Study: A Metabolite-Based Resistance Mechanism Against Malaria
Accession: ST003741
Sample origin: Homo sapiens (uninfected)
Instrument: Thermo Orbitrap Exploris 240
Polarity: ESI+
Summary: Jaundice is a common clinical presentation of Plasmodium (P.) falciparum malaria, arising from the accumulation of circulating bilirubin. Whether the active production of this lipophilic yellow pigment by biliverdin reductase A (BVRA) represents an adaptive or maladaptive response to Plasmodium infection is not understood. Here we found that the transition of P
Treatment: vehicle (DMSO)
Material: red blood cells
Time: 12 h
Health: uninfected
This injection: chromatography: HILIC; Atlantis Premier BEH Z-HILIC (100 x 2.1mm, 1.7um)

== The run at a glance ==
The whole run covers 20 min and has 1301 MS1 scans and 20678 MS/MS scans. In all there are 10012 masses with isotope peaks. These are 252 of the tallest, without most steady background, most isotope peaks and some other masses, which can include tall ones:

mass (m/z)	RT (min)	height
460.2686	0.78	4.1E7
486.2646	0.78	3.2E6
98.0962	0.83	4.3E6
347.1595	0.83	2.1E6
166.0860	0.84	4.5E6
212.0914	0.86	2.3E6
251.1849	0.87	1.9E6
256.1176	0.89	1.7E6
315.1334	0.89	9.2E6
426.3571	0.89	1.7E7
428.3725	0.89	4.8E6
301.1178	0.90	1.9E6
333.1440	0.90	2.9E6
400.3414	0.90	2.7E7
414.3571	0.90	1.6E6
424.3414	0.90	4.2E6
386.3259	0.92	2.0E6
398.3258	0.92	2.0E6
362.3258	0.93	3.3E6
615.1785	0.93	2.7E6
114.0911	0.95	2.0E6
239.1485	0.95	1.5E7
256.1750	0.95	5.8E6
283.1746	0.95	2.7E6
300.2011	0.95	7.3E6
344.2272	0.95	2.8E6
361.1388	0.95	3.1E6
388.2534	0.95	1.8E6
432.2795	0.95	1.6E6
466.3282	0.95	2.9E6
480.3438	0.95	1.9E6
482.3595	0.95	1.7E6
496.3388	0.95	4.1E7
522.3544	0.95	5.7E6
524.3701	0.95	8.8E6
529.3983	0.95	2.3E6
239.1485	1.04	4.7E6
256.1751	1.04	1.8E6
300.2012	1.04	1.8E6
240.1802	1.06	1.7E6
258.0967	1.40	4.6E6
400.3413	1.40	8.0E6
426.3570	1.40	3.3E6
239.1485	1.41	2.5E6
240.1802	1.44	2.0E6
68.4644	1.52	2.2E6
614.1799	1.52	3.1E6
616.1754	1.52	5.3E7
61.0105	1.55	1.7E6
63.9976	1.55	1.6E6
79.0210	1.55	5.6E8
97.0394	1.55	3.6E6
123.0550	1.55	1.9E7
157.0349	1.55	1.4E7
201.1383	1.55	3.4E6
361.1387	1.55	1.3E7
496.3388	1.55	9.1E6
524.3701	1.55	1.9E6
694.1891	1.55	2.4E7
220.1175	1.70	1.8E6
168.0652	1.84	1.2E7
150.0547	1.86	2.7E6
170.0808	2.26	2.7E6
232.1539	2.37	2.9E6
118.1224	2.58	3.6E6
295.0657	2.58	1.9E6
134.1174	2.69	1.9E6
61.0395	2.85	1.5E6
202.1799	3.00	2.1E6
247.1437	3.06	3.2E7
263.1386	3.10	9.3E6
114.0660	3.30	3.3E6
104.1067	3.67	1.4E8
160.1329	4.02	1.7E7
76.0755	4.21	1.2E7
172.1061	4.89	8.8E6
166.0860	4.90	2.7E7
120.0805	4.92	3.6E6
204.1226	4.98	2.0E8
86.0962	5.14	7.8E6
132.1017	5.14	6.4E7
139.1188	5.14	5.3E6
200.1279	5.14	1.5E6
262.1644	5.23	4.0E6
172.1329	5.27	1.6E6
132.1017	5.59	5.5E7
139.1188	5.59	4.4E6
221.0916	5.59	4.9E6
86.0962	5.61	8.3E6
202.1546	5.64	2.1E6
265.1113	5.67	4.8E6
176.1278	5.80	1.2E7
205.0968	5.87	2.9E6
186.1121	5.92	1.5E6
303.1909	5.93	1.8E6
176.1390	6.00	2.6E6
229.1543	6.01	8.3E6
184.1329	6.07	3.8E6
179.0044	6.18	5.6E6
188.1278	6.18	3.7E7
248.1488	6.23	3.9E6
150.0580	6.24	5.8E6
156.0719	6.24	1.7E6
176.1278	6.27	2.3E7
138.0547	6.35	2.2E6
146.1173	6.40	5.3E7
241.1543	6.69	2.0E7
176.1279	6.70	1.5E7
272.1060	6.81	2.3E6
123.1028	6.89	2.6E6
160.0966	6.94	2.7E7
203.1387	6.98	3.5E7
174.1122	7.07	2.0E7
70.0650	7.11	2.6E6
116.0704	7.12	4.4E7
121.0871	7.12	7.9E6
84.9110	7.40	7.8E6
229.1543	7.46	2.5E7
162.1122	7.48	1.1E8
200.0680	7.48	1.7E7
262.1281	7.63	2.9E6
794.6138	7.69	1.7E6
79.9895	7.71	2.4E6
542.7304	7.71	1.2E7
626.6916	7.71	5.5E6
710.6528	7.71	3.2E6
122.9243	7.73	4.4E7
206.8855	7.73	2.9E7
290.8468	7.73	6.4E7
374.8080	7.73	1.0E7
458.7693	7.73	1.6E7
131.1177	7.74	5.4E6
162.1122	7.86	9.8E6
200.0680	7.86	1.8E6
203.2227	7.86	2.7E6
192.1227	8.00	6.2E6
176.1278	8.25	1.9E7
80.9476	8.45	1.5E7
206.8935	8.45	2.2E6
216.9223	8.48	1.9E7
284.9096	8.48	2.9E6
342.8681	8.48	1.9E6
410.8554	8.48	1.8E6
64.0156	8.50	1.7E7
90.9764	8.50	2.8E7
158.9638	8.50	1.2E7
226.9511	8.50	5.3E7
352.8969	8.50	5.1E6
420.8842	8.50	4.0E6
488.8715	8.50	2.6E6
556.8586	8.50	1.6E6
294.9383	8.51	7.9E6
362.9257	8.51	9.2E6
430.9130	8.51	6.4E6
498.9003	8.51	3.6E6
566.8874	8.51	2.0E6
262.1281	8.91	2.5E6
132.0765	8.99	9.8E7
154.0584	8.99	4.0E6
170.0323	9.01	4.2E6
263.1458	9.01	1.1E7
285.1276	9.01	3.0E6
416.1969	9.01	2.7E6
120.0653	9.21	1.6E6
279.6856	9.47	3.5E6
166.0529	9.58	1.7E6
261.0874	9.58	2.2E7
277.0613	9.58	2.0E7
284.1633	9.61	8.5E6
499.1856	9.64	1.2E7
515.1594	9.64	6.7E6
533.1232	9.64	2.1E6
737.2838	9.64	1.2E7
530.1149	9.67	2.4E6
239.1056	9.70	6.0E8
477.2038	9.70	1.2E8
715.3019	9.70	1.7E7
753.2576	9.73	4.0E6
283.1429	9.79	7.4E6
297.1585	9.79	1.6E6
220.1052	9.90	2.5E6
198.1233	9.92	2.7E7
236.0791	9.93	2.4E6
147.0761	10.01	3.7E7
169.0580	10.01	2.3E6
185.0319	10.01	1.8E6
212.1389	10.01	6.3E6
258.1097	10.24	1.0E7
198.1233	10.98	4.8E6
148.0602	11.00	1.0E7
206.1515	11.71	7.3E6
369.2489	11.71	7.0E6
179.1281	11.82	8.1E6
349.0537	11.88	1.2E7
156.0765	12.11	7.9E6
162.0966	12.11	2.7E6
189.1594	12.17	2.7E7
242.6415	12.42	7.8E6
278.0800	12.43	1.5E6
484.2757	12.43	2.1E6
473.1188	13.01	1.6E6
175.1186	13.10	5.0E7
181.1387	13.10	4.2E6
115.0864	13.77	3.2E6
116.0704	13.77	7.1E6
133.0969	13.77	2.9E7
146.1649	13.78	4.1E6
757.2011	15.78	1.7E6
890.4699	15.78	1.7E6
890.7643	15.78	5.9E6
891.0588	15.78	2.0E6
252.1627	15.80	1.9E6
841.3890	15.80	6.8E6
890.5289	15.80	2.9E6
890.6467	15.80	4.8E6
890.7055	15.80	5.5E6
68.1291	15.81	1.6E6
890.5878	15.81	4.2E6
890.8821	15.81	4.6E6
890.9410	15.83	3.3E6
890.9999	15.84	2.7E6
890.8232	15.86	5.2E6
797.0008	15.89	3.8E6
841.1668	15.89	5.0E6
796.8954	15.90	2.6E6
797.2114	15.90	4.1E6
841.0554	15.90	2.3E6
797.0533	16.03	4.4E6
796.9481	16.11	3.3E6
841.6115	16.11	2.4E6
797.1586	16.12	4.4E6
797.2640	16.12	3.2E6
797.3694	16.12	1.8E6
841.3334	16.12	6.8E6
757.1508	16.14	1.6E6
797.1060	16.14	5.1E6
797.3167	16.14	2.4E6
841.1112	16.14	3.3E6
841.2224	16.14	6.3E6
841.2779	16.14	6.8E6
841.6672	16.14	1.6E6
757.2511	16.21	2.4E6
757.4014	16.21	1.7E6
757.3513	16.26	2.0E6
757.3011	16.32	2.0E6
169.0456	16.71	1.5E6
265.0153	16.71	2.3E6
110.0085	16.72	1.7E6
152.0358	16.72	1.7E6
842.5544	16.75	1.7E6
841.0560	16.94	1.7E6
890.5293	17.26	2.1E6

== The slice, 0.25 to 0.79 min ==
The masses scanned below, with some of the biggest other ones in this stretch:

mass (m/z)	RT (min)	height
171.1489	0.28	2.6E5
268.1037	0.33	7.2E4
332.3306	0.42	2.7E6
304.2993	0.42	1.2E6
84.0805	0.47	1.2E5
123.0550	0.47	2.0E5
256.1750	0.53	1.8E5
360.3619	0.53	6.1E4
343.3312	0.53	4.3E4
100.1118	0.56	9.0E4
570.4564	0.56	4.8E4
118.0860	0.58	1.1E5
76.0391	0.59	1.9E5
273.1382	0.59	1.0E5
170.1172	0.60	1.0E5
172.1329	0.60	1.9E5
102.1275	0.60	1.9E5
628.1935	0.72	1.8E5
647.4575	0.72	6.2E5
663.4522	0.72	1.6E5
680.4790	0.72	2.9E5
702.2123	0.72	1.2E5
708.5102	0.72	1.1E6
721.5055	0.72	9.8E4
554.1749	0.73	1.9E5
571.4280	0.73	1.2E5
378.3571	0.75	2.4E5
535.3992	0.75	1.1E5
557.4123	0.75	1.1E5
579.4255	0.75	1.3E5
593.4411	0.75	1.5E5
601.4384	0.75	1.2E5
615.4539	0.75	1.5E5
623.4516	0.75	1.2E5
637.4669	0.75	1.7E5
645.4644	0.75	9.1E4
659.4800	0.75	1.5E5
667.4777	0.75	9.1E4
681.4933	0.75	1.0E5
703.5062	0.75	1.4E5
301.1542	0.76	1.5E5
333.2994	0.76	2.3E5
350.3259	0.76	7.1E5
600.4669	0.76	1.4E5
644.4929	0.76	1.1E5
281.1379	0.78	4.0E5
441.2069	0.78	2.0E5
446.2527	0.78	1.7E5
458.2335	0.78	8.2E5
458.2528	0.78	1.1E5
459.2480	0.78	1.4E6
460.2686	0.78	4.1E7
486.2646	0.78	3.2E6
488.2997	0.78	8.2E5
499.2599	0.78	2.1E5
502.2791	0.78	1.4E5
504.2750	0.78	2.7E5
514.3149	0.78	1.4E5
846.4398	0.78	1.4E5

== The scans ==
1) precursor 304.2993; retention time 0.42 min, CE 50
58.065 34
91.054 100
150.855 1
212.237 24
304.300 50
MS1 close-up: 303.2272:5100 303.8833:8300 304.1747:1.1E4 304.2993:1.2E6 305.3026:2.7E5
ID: Benzododecinium, CCCCCCCCCCCC[N+](C)(C)Cc1ccccc1 or a close isomer (C21H38N, [M]+). Confidence 0.97. Class: Benzene and substituted derivatives.
Peak assignments: m/z 304.300 C21H38N+ precursor; m/z 212.237 C14H30N+ loss of C7H8; m/z 91.054 C7H7+; m/z 58.065 C3H8N+

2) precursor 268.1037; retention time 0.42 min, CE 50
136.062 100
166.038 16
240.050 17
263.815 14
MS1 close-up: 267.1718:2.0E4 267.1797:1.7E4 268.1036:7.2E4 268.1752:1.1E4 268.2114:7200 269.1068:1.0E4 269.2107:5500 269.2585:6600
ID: Ion formula C10H14N5O4+; adduct and structure open. Confidence 0.90.
Candidates for C10H13N5O4 [M+H]+, with the chance of each: 2-(hydroxymethyl)-5-(2-imino-1H-purin-9-yl)oxolane-3,4-diol, N=c1nc2c(c[nH]1)ncn2C1OC(CO)C(O)C1O: 0.15; 2-(6-aminopurin-9-yl)oxane-3,4,5-triol, Nc1ncnc2c1ncn2C1OCC(O)C(O)C1O: 0.06; Adenosine, Nc1ncnc2c1ncn2C1OC(CO)C(O)C1O: 0.05; Nc1nncc2c1ncn2C1OC(CO)C(O)C1O: 0.03; something else: 0.71
Peak assignments: m/z 166.038 C7H6N2O3+•; m/z 136.062 C5H6N5+ loss of C5H8O4

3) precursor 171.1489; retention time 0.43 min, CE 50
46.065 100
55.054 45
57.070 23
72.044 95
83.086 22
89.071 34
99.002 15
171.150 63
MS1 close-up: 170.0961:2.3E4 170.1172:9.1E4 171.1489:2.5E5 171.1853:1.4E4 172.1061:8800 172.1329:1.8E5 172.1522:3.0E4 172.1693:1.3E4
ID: 3-Cyclohexyl-1,1-dimethylurea, CN(C)C(=O)NC1CCCCC1; C9H18N2O, [M+H]+. No standard was run. Confidence 0.92. Class: Organic carbonic acids and derivatives.
Candidates for C9H18N2O [M+H]+, with the chance of each: 3-Cyclohexyl-1,1-dimethylurea, CN(C)C(=O)NC1CCCCC1: 0.92; something else: 0.08
Peak assignments: m/z 171.150 C9H19N2O+ precursor; m/z 89.071 C3H9N2O+ loss of C6H10; m/z 83.086 C6H11+ (*C1CCCCC1); m/z 72.044 C3H6NO+ loss of C6H13N; m/z 57.070 C4H9+ loss of C5H10N2O; m/z 55.054 C4H7+ loss of C5H12N2O; m/z 46.065 C2H8N+ loss of C7H11NO

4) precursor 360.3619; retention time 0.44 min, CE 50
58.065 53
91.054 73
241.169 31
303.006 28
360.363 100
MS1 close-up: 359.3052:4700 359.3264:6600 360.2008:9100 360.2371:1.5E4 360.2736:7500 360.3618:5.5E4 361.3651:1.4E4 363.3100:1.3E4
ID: Ion formula C25H46N+; adduct and structure open. Confidence 1.00. Class: Benzene and substituted derivatives.
Peak assignments: m/z 360.363 C25H46N+ precursor; m/z 91.054 C7H7+; m/z 58.065 C3H8N+

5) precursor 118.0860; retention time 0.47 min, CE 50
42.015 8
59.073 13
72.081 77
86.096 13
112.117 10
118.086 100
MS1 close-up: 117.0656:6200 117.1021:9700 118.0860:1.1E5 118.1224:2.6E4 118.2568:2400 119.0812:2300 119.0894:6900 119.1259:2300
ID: Ion formula C5H12NO2+; adduct and structure open. Confidence 1.00.
Peak assignments: m/z 118.086 C5H12NO2+ precursor; m/z 72.081 C4H10N+ loss of CH2O2

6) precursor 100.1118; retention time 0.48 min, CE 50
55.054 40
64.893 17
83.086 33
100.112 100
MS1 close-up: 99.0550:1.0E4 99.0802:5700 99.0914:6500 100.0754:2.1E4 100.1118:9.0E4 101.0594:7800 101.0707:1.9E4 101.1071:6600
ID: Ion formula C6H14N+; adduct and structure open. Confidence 1.00.
Peak assignments: m/z 100.112 C6H14N+ precursor; m/z 83.086 C6H11+ loss of NH3; m/z 55.054 C4H7+ loss of C2H7N

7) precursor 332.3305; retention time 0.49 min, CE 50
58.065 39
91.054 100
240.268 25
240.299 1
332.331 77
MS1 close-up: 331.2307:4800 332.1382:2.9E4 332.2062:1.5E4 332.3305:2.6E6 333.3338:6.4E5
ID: Benzyl-dimethyl-tetradecylammonium, CCCCCCCCCCCCCC[N+](C)(C)Cc1ccccc1 or a close isomer (C23H42N, [M]+). Confidence 0.97.
Peak assignments: m/z 332.331 C23H42N+ precursor; m/z 240.268 C16H34N+ loss of C7H8; m/z 91.054 C7H7+; m/z 58.065 C3H8N+

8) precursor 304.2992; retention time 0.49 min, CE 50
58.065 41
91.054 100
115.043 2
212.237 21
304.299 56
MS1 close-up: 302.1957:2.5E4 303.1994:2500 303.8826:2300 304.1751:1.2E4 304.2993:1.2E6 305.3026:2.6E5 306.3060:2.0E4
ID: Benzododecinium, CCCCCCCCCCCC[N+](C)(C)Cc1ccccc1 or a close isomer (C21H38N, [M]+). Confidence 0.97. Class: Benzene and substituted derivatives.
Peak assignments: m/z 304.299 C21H38N+ precursor; m/z 212.237 C14H30N+ loss of C7H8; m/z 91.054 C7H7+; m/z 58.065 C3H8N+

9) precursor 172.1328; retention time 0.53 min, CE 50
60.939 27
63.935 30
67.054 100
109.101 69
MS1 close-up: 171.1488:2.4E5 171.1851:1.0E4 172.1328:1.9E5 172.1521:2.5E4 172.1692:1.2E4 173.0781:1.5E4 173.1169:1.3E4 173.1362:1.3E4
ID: Ion formula C9H18NO2+; adduct and structure open. Confidence 0.99.
Peak assignments: m/z 109.101 C8H13+ loss of CH5NO2; m/z 67.054 C5H7+ loss of C4H11NO2

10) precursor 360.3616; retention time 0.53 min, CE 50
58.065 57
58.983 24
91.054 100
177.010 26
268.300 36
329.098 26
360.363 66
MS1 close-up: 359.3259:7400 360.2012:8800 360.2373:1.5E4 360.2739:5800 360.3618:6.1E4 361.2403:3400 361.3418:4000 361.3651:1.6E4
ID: Cetalkonium, CCCCCCCCCCCCCCCC[N+](C)(C)Cc1ccccc1 or a close isomer (C25H46N, [M]+). Confidence 0.94. Class: Benzene and substituted derivatives.
Candidates for C25H46N [M]+, with the chance of each: Cetalkonium, CCCCCCCCCCCCCCCC[N+](C)(C)Cc1ccccc1: 0.47; something else: 0.53
Peak assignments: m/z 360.363 C25H46N+ precursor; m/z 268.300 C18H38N+ loss of C7H8; m/z 91.054 C7H7+; m/z 58.065 C3H8N+

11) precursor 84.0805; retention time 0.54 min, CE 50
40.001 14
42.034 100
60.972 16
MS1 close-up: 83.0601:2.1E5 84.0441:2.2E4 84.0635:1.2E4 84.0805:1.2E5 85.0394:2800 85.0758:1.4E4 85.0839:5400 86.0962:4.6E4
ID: Ion formula C5H10N+; adduct and structure open. May be an in-source fragment. Confidence 0.98.
Peak assignments: m/z 42.034 C2H4N+ loss of C3H6

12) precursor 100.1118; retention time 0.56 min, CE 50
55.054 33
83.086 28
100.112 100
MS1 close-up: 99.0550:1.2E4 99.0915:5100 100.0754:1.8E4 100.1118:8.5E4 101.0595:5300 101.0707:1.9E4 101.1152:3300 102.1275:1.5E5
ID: Ion formula C6H14N+; adduct and structure open. Confidence 1.00.
Peak assignments: m/z 100.112 C6H14N+ precursor; m/z 83.086 C6H11+ loss of NH3; m/z 55.054 C4H7+ loss of C2H7N

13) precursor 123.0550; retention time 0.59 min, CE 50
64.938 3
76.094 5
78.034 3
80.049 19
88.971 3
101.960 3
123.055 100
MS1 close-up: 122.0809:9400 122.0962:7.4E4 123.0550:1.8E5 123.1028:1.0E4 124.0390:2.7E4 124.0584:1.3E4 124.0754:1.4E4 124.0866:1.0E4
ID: Ion C6H7N2O+, likely [M+H]+ of C6H6N2O; structure open. Confidence 0.95.
Candidates for C6H6N2O [M+H]+, with the chance of each: Nicotinamide, NC(=O)c1cccnc1: 0.37; Isonicotinamide, NC(=O)c1ccncc1: 0.05; something else: 0.58
Peak assignments: m/z 123.055 C6H7N2O+ precursor; m/z 80.049 C5H6N+ loss of HNCO; m/z 78.034 C5H4N+ loss of CH3NO

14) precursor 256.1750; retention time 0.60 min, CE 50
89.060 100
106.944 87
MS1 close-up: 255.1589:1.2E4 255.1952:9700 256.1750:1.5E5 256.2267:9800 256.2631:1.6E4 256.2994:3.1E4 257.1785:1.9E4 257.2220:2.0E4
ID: Ion formula C10H26NO6+; adduct and structure open. This ion alone may not settle the call. Confidence 0.95.
Peak assignments: m/z 89.060 C4H9O2+

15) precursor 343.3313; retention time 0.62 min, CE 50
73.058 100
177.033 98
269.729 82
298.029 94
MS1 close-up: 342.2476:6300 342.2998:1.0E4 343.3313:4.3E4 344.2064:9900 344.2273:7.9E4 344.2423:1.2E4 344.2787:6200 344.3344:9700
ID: Best ion formula, uncertain: C20H43N2O2+. Some main peaks are unassigned, so the spectrum may be mixed.

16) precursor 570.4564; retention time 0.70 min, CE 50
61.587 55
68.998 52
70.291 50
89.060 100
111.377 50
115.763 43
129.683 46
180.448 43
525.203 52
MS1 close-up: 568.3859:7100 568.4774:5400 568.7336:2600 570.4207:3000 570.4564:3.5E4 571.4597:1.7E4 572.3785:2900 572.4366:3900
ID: Ion formula C29H64NO9+; adduct and structure open. A better scan would help confirm this. Some main peaks are unassigned, so the spectrum may be mixed.

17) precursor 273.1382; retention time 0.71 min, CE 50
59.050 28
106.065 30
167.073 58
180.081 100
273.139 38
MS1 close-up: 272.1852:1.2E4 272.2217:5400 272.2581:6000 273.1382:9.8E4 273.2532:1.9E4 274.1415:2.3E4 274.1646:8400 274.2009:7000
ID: Ion C19H17N2+, likely [M+H]+ of C19H16N2; structure open. Confidence 0.87.
Peak assignments: m/z 273.139 C19H17N2+ precursor; m/z 180.081 C13H10N+ loss of C6H7N; m/z 167.073 C12H9N+•; m/z 106.065 C7H8N+ loss of C12H9N

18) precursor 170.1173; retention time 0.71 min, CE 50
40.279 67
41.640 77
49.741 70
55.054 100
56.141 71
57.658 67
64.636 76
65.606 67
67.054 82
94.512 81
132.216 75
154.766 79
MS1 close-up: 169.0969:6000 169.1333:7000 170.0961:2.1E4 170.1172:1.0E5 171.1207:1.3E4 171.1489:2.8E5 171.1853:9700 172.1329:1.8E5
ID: Ion formula C9H16NO2+; adduct and structure open. Some main peaks are unassigned, so the spectrum may be mixed.

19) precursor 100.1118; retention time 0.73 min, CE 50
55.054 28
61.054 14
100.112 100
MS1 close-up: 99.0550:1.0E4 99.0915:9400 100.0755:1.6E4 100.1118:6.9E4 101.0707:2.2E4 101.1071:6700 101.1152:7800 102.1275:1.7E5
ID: Ion formula C6H14N+; adduct and structure open. A better scan would help confirm this. Confidence 0.98.
Peak assignments: m/z 100.112 C6H14N+ precursor; m/z 55.054 C4H7+ loss of C2H7N

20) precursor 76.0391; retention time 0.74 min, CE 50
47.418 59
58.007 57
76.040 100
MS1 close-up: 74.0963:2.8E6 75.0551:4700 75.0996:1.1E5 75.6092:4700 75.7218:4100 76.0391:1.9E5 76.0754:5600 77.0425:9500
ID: Best ion formula, uncertain: C2H6NO2+. A better scan would help confirm this. Some main peaks are unassigned, so the spectrum may be mixed.

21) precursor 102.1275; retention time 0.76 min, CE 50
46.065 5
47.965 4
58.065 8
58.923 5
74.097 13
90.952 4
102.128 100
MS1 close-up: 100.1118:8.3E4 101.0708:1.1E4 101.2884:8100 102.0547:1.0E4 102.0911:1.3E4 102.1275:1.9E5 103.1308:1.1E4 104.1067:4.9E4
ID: Tentatively Triethylamine, CCN(CC)CC or a related isomer (C6H15N, [M+H]+). Confidence 0.50. Class: Organonitrogen compounds.
Candidates for C6H15N [M+H]+, with the chance of each: Triethylamine, CCN(CC)CC: 0.46; something else: 0.54
Peak assignments: m/z 102.128 C6H16N+ precursor; m/z 74.097 C4H12N+ loss of C2H4; m/z 58.065 C3H8N+ loss of C3H8; m/z 46.065 C2H8N+ loss of C4H8

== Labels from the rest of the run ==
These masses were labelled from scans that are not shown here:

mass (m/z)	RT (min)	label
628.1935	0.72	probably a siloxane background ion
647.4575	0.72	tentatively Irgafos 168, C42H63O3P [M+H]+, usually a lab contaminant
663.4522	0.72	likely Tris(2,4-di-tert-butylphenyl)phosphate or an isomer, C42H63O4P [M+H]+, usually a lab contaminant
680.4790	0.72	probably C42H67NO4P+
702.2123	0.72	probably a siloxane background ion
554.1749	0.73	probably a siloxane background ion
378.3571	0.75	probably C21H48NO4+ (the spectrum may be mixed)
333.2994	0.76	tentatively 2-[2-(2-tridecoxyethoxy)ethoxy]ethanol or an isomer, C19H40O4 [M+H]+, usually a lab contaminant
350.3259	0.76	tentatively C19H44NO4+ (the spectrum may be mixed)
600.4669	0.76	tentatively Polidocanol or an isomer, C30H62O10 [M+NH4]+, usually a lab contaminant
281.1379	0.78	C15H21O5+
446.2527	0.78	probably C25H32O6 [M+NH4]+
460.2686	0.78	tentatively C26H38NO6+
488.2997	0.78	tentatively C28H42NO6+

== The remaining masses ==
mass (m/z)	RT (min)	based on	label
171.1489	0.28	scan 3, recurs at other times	3-Cyclohexyl-1,1-dimethylurea, C9H18N2O [M+H]+ (perhaps background, or a peak's tail)
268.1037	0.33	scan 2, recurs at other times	C10H14N5O4+ (perhaps background, or a peak's tail)
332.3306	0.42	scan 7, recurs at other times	Benzyl-dimethyl-tetradecylammonium or an isomer, C23H42N [M]+, usually a lab contaminant (perhaps background, or a peak's tail)
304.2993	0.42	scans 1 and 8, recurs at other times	Benzododecinium or an isomer, C21H38N [M]+, usually a lab contaminant (perhaps background, or a peak's tail)
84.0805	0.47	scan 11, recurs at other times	C5H10N+ (perhaps background, or a peak's tail)
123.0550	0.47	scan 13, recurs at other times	probably C6H6N2O [M+H]+ (perhaps background, or a peak's tail)
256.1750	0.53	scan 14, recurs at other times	probably C10H26NO6+ (perhaps background, or a peak's tail)
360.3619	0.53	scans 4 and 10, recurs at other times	Cetalkonium or an isomer, C25H46N [M]+, usually a lab contaminant (perhaps background, or a peak's tail)
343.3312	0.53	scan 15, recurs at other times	tentatively C20H43N2O2+ (the spectrum may be mixed) (perhaps background, or a peak's tail)
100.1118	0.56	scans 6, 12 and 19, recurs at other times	C6H14N+ (perhaps background, or a peak's tail)
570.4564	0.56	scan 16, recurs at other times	probably C29H64NO9+ (the spectrum may be mixed) (perhaps background, or a peak's tail)
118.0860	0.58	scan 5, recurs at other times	C5H12NO2+ (perhaps background, or a peak's tail)
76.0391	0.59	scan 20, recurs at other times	tentatively C2H6NO2+ (the spectrum may be mixed) (perhaps background, or a peak's tail)
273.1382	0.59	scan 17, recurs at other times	probably C19H16N2 [M+H]+ (perhaps background, or a peak's tail)
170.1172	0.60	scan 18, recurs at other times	probably C9H16NO2+ (the spectrum may be mixed) (perhaps background, or a peak's tail)
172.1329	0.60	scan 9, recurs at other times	C9H18NO2+ (perhaps background, or a peak's tail)
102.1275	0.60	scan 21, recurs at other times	tentatively Triethylamine or an isomer, C6H15N [M+H]+, usually a lab contaminant (perhaps background, or a peak's tail)
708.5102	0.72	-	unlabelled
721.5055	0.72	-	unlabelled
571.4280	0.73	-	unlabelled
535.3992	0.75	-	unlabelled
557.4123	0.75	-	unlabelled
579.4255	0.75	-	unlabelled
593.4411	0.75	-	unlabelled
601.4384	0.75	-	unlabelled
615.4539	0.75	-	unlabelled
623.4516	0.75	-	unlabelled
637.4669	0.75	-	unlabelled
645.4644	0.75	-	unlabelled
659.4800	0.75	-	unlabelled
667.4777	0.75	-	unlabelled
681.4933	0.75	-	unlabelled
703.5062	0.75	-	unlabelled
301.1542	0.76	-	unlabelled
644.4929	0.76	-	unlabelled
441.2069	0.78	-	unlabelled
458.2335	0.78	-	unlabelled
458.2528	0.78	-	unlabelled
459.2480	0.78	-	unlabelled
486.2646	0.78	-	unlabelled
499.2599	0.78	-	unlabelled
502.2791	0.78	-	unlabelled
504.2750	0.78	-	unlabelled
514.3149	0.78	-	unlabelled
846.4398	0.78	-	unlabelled